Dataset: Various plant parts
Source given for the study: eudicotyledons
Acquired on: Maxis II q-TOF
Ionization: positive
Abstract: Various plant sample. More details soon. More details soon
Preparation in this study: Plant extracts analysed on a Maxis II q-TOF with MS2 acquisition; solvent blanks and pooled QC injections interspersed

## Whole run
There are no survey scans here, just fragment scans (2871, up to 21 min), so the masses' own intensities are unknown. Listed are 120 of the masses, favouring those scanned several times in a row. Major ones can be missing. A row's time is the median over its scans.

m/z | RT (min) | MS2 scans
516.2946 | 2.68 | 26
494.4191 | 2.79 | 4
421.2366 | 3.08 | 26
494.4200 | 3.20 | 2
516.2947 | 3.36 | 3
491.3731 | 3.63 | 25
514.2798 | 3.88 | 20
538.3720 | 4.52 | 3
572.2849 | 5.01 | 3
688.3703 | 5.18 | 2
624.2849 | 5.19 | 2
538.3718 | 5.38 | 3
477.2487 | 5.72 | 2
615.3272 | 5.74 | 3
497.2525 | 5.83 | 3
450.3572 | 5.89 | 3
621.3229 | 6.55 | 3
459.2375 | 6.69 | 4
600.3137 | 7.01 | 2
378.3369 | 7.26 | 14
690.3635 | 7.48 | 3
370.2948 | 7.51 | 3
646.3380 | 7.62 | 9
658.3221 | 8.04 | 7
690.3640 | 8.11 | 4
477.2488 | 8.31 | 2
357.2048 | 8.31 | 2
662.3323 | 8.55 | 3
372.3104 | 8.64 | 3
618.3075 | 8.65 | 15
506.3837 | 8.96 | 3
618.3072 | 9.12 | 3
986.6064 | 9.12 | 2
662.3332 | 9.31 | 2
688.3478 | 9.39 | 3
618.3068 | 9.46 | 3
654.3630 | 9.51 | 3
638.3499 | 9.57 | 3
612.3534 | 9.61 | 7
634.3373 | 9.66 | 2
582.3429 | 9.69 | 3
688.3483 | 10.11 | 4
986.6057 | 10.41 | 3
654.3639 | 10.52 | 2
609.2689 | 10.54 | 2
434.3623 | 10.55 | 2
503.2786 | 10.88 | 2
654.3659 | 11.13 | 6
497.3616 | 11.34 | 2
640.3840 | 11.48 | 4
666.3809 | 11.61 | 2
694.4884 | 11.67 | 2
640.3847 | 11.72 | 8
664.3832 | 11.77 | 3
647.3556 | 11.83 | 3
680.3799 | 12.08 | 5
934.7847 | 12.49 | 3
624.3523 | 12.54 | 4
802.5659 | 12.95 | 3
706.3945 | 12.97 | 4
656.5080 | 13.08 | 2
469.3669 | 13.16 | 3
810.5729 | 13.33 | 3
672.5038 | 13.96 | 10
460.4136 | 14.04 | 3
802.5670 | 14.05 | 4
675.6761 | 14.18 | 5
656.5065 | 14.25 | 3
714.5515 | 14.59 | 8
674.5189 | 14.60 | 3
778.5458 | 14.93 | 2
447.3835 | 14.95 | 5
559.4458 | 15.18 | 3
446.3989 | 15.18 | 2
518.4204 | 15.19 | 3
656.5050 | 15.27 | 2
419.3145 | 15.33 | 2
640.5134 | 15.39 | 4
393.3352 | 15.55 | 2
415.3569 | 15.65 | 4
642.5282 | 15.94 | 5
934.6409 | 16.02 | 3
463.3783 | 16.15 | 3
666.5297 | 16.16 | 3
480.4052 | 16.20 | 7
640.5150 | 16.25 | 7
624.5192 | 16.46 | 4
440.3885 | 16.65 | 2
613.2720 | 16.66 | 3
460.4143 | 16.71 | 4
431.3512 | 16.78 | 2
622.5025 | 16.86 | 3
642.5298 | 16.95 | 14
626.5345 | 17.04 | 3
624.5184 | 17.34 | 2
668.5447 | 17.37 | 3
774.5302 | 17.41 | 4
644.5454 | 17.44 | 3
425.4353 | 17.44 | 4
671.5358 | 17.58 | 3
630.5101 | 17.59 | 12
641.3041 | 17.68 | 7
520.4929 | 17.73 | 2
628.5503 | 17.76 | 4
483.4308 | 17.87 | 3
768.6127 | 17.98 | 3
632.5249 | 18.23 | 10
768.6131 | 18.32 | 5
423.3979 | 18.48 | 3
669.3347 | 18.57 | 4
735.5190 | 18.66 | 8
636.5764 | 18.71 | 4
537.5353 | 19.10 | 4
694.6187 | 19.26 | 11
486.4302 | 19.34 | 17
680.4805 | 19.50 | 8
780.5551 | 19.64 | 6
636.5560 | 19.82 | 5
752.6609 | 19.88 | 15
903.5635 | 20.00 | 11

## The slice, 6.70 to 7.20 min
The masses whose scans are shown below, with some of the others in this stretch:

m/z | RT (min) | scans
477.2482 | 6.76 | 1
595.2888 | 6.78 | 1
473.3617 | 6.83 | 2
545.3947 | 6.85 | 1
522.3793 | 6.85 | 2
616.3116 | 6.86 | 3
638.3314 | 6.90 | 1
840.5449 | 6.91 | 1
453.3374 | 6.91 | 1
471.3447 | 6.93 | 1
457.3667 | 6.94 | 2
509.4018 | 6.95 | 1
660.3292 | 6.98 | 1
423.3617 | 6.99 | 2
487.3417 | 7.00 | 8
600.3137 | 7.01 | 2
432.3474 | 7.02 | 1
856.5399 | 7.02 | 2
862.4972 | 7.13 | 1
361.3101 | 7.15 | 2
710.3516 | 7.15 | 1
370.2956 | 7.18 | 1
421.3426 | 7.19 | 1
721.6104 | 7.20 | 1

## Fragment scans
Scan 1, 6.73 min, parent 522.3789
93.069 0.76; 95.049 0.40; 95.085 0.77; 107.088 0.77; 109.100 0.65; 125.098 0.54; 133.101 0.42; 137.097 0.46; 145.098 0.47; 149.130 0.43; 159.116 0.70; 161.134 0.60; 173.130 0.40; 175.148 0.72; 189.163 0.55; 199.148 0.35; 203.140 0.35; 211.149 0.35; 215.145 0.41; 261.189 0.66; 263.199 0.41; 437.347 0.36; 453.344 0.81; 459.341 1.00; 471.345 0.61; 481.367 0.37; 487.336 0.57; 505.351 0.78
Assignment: Losses from the precursor: NH3 to 505.351. By mass alone: 159.116 C12H15+, 109.100 C8H13+, 95.085 C7H11+, 95.049 C6H7O+.

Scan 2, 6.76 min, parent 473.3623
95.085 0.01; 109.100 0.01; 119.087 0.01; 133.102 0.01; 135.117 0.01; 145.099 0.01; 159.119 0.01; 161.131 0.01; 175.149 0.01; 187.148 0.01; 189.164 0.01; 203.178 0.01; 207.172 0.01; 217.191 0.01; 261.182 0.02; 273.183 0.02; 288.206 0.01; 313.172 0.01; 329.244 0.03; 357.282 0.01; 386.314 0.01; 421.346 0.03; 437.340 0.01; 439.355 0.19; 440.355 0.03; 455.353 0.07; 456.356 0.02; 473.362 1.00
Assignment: The ion is C30H49O4+.

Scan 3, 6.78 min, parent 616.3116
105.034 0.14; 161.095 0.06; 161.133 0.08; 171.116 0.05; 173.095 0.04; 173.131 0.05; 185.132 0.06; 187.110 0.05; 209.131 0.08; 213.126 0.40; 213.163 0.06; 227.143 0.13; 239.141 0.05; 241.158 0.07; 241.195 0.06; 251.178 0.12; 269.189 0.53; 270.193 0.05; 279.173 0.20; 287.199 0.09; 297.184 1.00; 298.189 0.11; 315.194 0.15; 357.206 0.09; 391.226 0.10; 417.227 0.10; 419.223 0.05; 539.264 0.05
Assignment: Ion C33H46NO10+, likely [M+NH4]+ of C33H42O10; structure open. Confidence 0.99.
Peaks:
539.264 C31H39O8+ (C2H7NO2 lost)
417.227 C24H33O6+ (C9H13NO4 lost)
391.226 C26H31O3+
357.206 C22H29O4+
315.194 C20H27O3+
297.184 C20H25O2+
287.199 C19H27O2+
279.173 C20H23O+
269.189 C19H25O+
251.178 C19H23+
241.195 C18H25+
241.158 C17H21O+
239.141 C17H19O+
227.143 C16H19O+
213.163 C16H21+
213.126 C15H17O+
209.131 C16H17+
187.110 C13H15O+
185.132 C14H17+
173.131 C13H17+
173.095 C12H13O+
171.116 C13H15+
161.095 C11H13O+
105.034 C7H5O+

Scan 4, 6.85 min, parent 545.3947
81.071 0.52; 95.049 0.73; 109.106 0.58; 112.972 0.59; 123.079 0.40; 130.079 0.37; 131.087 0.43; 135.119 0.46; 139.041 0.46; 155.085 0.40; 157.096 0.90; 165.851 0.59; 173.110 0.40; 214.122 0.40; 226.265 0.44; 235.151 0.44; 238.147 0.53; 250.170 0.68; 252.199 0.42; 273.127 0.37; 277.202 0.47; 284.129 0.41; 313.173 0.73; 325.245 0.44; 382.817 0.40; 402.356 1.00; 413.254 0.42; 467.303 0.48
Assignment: The ion is C32H53N2O5+. This ion alone may not settle the call.

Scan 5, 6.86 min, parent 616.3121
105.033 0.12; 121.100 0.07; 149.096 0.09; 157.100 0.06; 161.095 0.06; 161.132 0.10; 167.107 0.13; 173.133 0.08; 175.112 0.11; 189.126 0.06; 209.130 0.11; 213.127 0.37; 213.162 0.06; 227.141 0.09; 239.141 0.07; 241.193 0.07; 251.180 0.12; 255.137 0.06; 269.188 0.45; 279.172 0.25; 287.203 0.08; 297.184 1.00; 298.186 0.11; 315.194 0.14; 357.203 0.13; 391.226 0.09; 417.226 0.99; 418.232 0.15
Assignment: Ion C33H46NO10+, likely [M+NH4]+ of C33H42O10; structure open. Confidence 0.97.
Peaks:
417.226 C24H33O6+ (C9H13NO4 lost)
391.226 C26H31O3+
357.203 C22H29O4+
315.194 C20H27O3+
297.184 C20H25O2+
279.172 C20H23O+
269.188 C19H25O+
255.137 C17H19O2+
251.180 C19H23+
241.193 C18H25+
227.141 C16H19O+
213.127 C15H17O+
189.126 C13H17O+
175.112 C12H15O+
173.133 C13H17+
161.132 C12H17+
161.095 C11H13O+
157.100 C12H13+
149.096 C10H13O+
105.033 C7H5O+

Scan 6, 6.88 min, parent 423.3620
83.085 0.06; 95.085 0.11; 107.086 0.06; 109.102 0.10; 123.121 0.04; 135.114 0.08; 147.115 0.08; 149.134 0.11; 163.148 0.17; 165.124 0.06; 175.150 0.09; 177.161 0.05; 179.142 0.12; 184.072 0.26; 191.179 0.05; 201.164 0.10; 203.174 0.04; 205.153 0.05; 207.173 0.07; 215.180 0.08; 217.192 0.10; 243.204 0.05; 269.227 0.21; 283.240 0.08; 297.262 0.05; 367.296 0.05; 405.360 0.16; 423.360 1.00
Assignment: By mass alone: 163.148 C12H19+, 107.086 C8H11+, 95.085 C7H11+, 83.085 C6H11+.

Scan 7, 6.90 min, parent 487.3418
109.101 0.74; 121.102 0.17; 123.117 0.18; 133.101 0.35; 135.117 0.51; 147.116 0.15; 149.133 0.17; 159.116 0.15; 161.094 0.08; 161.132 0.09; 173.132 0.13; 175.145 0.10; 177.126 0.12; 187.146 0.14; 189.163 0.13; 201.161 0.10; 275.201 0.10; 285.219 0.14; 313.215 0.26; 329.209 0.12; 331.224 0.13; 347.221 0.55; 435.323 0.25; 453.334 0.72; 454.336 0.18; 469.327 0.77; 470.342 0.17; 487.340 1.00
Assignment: The ion is C30H47O5+. Confidence 1.00.
Peaks:
487.340 C30H47O5+ (precursor)
469.327 C30H45O4+ (H2O lost)
347.221 C21H31O4+ (C9H16O lost)
331.224 C21H31O3+ (C9H16O2 lost)
329.209 C21H29O3+ (C9H18O2 lost)
313.215 C21H29O2+ (C9H18O3 lost)
285.219 C20H29O+
275.201 C18H27O2+
189.163 C14H21+
187.146 C14H19+
177.126 C12H17O+
173.132 C13H17+
161.132 C12H17+
159.116 C12H15+
149.133 C11H17+
147.116 C11H15+
135.117 C10H15+
123.117 C9H15+
109.101 C8H13+

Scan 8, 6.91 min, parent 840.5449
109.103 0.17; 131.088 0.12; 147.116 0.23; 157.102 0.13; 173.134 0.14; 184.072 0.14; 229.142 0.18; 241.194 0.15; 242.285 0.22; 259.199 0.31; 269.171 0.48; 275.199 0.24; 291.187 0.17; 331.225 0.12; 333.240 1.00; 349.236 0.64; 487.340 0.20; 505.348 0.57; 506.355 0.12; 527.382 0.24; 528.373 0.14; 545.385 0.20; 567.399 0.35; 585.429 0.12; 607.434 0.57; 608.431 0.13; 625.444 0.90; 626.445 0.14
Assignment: By mass alone: 147.116 C11H15+.

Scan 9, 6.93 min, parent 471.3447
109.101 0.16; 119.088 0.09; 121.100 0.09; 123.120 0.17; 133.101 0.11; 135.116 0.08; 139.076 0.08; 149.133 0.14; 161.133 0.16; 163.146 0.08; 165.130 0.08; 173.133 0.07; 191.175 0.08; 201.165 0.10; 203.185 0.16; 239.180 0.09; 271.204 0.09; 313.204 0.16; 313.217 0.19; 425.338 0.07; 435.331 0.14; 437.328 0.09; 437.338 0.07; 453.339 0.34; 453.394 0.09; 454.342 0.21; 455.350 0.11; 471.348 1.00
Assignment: The ion is C30H47O4+.

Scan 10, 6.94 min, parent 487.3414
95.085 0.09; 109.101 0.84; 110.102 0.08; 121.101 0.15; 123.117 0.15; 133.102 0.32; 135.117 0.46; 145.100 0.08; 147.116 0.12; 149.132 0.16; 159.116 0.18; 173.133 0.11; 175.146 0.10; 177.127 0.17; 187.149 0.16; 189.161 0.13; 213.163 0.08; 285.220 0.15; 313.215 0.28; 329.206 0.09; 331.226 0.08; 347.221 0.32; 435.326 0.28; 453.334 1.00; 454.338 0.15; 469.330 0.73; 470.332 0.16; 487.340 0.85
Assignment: The ion is C30H47O5+. Confidence 1.00.
Peaks:
487.340 C30H47O5+ (precursor)
469.330 C30H45O4+ (H2O lost)
347.221 C21H31O4+ (C9H16O lost)
331.226 C21H31O3+ (C9H16O2 lost)
313.215 C21H29O2+ (C9H18O3 lost)
285.220 C20H29O+
213.163 C16H21+
187.149 C14H19+
177.127 C12H17O+
173.133 C13H17+
159.116 C12H15+
149.132 C11H17+
147.116 C11H15+
145.100 C11H13+
135.117 C10H15+
123.117 C9H15+
109.101 C8H13+
95.085 C7H11+

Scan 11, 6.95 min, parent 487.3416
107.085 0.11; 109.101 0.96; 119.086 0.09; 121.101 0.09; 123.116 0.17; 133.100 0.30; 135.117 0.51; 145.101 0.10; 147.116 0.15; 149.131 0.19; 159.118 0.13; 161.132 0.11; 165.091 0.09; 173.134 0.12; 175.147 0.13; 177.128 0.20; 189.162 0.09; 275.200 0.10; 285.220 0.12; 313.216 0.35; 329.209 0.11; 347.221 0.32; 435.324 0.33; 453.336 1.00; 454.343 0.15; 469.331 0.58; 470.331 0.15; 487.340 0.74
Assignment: The ion is C30H47O5+. Confidence 1.00.
Peaks:
487.340 C30H47O5+ (precursor)
469.331 C30H45O4+ (H2O lost)
347.221 C21H31O4+ (C9H16O lost)
329.209 C21H29O3+ (C9H18O2 lost)
313.216 C21H29O2+ (C9H18O3 lost)
285.220 C20H29O+
275.200 C18H27O2+
189.162 C14H21+
177.128 C12H17O+
175.147 C13H19+
165.091 C10H13O2+
161.132 C12H17+
149.131 C11H17+
147.116 C11H15+
145.101 C11H13+
135.117 C10H15+
123.116 C9H15+
119.086 C9H11+
109.101 C8H13+
107.085 C8H11+

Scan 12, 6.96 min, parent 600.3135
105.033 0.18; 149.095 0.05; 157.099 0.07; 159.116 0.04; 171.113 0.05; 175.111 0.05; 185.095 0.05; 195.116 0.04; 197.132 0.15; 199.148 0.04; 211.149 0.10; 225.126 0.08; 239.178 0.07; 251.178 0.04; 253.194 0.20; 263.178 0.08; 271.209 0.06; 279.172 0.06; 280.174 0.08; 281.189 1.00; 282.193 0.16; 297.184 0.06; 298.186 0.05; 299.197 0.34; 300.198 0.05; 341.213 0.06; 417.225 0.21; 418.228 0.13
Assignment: Ion C33H46NO9+, likely [M+NH4]+ of C33H42O9; structure open. Confidence 0.96. Class: Prenol lipids.
Peaks:
418.228 C31H30O+•
417.225 C24H33O6+ (C9H13NO3 lost)
298.186 C12H28NO7+
297.184 C20H25O2+
281.189 C20H25O+
280.174 C12H26NO6+
279.172 C20H23O+
263.178 C20H23+
253.194 C19H25+
239.178 C18H23+
225.126 C16H17O+
197.132 C15H17+
195.116 C15H15+
185.095 C13H13O+
175.111 C12H15O+
159.116 C12H15+
149.095 C10H13O+
105.033 C7H5O+

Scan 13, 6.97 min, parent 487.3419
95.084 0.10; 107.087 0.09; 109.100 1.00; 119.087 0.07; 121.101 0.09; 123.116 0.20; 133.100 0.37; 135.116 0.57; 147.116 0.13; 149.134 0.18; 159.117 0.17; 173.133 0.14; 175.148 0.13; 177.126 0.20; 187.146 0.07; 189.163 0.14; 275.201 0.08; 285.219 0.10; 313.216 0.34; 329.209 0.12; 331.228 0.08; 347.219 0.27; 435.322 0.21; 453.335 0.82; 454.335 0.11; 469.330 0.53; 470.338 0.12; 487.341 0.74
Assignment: The ion is C30H47O5+. Confidence 1.00.
Peaks:
487.341 C30H47O5+ (precursor)
470.338 C30H46O4+•
469.330 C30H45O4+ (H2O lost)
347.219 C21H31O4+ (C9H16O lost)
329.209 C21H29O3+ (C9H18O2 lost)
313.216 C21H29O2+ (C9H18O3 lost)
285.219 C20H29O+
275.201 C18H27O2+
189.163 C14H21+
187.146 C14H19+
177.126 C12H17O+
175.148 C13H19+
173.133 C13H17+
159.117 C12H15+
147.116 C11H15+
135.116 C10H15+
123.116 C9H15+
109.100 C8H13+
95.084 C7H11+

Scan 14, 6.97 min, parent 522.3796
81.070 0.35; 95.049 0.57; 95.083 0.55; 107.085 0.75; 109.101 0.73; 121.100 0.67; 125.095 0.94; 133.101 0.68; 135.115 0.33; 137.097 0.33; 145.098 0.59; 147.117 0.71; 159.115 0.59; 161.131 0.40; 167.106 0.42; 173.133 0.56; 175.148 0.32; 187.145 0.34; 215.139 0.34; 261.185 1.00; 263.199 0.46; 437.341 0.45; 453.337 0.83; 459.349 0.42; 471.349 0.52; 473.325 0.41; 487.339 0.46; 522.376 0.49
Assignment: Ion C30H52NO6+, likely [M+NH4]+ of C30H48O6; structure open. Confidence 0.84.
Peaks:
522.376 C30H52NO6+ (precursor)
487.339 C30H47O5+ (H2O + NH3 lost)
473.325 C29H45O5+
263.199 C17H27O2+
261.185 C17H25O2+
175.148 C13H19+
173.133 C13H17+
167.106 C10H15O2+
161.131 C12H17+
159.115 C12H15+
125.095 C8H13O+
109.101 C8H13+
107.085 C8H11+
95.049 C6H7O+
81.070 C6H9+

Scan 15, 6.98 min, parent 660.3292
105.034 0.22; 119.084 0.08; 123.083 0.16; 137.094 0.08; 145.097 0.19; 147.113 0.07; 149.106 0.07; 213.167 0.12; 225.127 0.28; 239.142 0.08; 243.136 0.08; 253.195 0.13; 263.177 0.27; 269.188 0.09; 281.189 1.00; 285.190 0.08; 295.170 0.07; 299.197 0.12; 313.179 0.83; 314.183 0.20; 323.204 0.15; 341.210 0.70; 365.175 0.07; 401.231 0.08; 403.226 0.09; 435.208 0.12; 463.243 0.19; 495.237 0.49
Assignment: By mass alone: 145.097 C6H13N2O2+.

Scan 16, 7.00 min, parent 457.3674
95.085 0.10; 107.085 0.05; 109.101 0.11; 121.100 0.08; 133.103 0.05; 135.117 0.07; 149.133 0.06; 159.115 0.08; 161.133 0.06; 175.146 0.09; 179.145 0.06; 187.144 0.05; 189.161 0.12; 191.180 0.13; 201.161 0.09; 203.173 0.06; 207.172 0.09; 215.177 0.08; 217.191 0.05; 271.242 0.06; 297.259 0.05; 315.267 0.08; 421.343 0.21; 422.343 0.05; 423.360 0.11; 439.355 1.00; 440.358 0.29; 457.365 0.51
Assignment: Ion C30H49O3+, likely [M+H]+ of C30H48O3; structure open. Confidence 0.89.
Peaks:
457.365 C30H49O3+ (precursor)
439.355 C30H47O2+ (H2O lost)
421.343 C30H45O+ (2 H2O lost)
315.267 C22H35O+ (C8H14O2 lost)
271.242 C20H31+ (C10H18O3 lost)
175.146 C13H19+
161.133 C12H17+
159.115 C12H15+
135.117 C10H15+
109.101 C8H13+
107.085 C8H11+
95.085 C7H11+

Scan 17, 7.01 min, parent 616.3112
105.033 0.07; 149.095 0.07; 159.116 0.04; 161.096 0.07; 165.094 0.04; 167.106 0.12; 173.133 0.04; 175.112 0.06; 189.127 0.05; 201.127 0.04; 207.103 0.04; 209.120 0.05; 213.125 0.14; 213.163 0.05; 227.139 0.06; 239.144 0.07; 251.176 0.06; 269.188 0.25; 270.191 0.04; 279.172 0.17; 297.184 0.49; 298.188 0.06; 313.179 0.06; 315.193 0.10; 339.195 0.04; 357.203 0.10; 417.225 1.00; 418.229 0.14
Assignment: Ion C33H46NO10+, likely [M+NH4]+ of C33H42O10; structure open. Confidence 0.93.
Peaks:
417.225 C24H33O6+ (C9H13NO4 lost)
357.203 C22H29O4+
339.195 C22H27O3+
315.193 C20H27O3+
313.179 C20H25O3+
297.184 C20H25O2+
279.172 C20H23O+
269.188 C19H25O+
213.163 C16H21+
213.125 C15H17O+
189.127 C13H17O+
175.112 C12H15O+
173.133 C13H17+
167.106 C10H15O2+
161.096 C11H13O+
149.095 C10H13O+
105.033 C7H5O+

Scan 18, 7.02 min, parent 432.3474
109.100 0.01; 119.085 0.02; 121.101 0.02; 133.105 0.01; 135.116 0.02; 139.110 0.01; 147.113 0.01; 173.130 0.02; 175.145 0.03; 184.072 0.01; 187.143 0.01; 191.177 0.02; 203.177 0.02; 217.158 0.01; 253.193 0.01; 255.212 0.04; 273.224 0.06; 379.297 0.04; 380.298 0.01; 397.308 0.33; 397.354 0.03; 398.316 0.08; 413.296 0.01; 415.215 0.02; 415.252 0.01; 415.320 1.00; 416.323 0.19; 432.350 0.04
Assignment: Ion C27H46NO3+, likely [M+NH4]+ of C27H42O3; structure open. Confidence 0.96. Class: Steroids and steroid derivatives.
Peaks:
432.350 C27H46NO3+ (precursor)
415.320 C27H43O3+ (NH3 lost)
397.308 C27H41O2+ (H2O + NH3 lost)
379.297 C27H39O+ (2 H2O + NH3 lost)

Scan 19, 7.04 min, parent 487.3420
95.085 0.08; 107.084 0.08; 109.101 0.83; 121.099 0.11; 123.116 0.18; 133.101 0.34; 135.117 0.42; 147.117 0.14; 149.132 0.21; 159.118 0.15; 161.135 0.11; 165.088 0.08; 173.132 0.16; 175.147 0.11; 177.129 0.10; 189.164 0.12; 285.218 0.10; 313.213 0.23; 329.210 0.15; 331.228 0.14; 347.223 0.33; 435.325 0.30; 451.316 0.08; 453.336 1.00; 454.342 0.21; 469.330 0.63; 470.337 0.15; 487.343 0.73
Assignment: The ion is C30H47O5+. Confidence 1.00.
Peaks:
487.343 C30H47O5+ (precursor)
470.337 C30H46O4+•
469.330 C30H45O4+ (H2O lost)
329.210 C21H29O3+ (C9H18O2 lost)
313.213 C21H29O2+ (C9H18O3 lost)
285.218 C20H29O+
189.164 C14H21+
175.147 C13H19+
173.132 C13H17+
149.132 C11H17+
147.117 C11H15+
135.117 C10H15+
123.116 C9H15+
109.101 C8H13+
95.085 C7H11+

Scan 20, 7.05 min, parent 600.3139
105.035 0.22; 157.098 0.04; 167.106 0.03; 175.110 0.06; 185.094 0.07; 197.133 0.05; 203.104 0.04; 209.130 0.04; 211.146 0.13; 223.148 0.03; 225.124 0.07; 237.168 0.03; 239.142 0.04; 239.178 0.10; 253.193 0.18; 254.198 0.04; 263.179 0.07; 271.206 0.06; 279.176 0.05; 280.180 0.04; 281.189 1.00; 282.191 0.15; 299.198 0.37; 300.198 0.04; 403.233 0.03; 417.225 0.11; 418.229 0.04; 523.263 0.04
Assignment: Ion C33H46NO9+, likely [M+NH4]+ of C33H42O9; structure open. Confidence 0.97. Class: Prenol lipids.
Peaks:
417.225 C24H33O6+ (C9H13NO3 lost)
299.198 C20H27O2+
281.189 C20H25O+
271.206 C19H27O+
263.179 C20H23+
253.193 C19H25+
239.178 C18H23+
239.142 C17H19O+
197.133 C15H17+

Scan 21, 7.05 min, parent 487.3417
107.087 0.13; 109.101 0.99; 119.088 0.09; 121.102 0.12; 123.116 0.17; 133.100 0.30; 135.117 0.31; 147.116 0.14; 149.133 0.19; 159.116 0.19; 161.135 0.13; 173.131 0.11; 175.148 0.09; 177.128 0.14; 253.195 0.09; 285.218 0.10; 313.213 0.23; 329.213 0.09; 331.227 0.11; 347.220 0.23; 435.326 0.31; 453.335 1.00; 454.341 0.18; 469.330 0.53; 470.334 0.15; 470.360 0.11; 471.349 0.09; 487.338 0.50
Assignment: The ion is C30H47O5+. Confidence 1.00.
Peaks:
487.338 C30H47O5+ (precursor)
469.330 C30H45O4+ (H2O lost)
347.220 C21H31O4+ (C9H16O lost)
331.227 C21H31O3+ (C9H16O2 lost)
313.213 C21H29O2+ (C9H18O3 lost)
253.195 C19H25+
175.148 C13H19+
173.131 C13H17+
159.116 C12H15+
149.133 C11H17+
147.116 C11H15+
135.117 C10H15+
123.116 C9H15+
109.101 C8H13+

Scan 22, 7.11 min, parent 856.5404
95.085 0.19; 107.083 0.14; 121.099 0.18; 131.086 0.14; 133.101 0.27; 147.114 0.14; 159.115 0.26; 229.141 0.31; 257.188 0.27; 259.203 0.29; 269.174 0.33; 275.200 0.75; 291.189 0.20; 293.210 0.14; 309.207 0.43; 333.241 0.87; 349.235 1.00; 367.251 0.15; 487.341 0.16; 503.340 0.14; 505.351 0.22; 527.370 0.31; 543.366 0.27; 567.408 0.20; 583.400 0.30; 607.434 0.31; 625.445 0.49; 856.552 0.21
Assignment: By mass alone: 131.086 C10H11+, 95.085 C7H11+.

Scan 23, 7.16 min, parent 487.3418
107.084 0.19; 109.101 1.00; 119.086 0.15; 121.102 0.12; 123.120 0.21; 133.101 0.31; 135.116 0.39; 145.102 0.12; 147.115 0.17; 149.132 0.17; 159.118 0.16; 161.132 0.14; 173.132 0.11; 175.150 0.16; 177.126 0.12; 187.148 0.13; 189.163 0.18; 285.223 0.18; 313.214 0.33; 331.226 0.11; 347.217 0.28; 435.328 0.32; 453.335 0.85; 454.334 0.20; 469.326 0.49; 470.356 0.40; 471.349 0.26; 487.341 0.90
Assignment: Ion formula probably C30H47O5+. This scan alone may not settle the call.

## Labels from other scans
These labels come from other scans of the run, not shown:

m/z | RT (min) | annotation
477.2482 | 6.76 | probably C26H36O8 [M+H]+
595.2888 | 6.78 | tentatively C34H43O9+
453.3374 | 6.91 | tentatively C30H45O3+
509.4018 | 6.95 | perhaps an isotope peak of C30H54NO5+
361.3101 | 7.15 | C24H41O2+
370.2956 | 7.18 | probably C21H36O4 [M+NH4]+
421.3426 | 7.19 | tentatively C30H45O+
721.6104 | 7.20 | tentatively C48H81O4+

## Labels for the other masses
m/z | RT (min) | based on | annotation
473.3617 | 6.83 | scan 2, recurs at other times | probably C30H49O4+ (perhaps background, or a peak's tail)
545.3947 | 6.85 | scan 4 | probably C32H53N2O5+
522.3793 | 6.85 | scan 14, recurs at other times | probably C30H48O6 [M+NH4]+ (perhaps background, or a peak's tail)
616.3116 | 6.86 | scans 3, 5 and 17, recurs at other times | probably C33H42O10 [M+NH4]+ (perhaps background, or a peak's tail)
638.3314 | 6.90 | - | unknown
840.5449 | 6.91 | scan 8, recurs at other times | unknown (perhaps background, or a peak's tail)
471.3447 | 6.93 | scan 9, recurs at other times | probably C30H47O4+ (perhaps background, or a peak's tail)
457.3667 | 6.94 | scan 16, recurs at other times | probably C30H48O3 [M+H]+ (perhaps background, or a peak's tail)
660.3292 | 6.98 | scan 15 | unknown
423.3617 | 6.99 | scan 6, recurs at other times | unknown (perhaps background, or a peak's tail)
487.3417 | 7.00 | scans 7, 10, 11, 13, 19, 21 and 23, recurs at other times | C30H47O5+ (perhaps background, or a peak's tail)
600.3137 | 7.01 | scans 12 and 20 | probably C33H42O9 [M+NH4]+
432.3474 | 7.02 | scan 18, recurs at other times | probably C27H42O3 [M+NH4]+ (perhaps background, or a peak's tail)
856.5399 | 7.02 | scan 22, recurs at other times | unknown (perhaps background, or a peak's tail)
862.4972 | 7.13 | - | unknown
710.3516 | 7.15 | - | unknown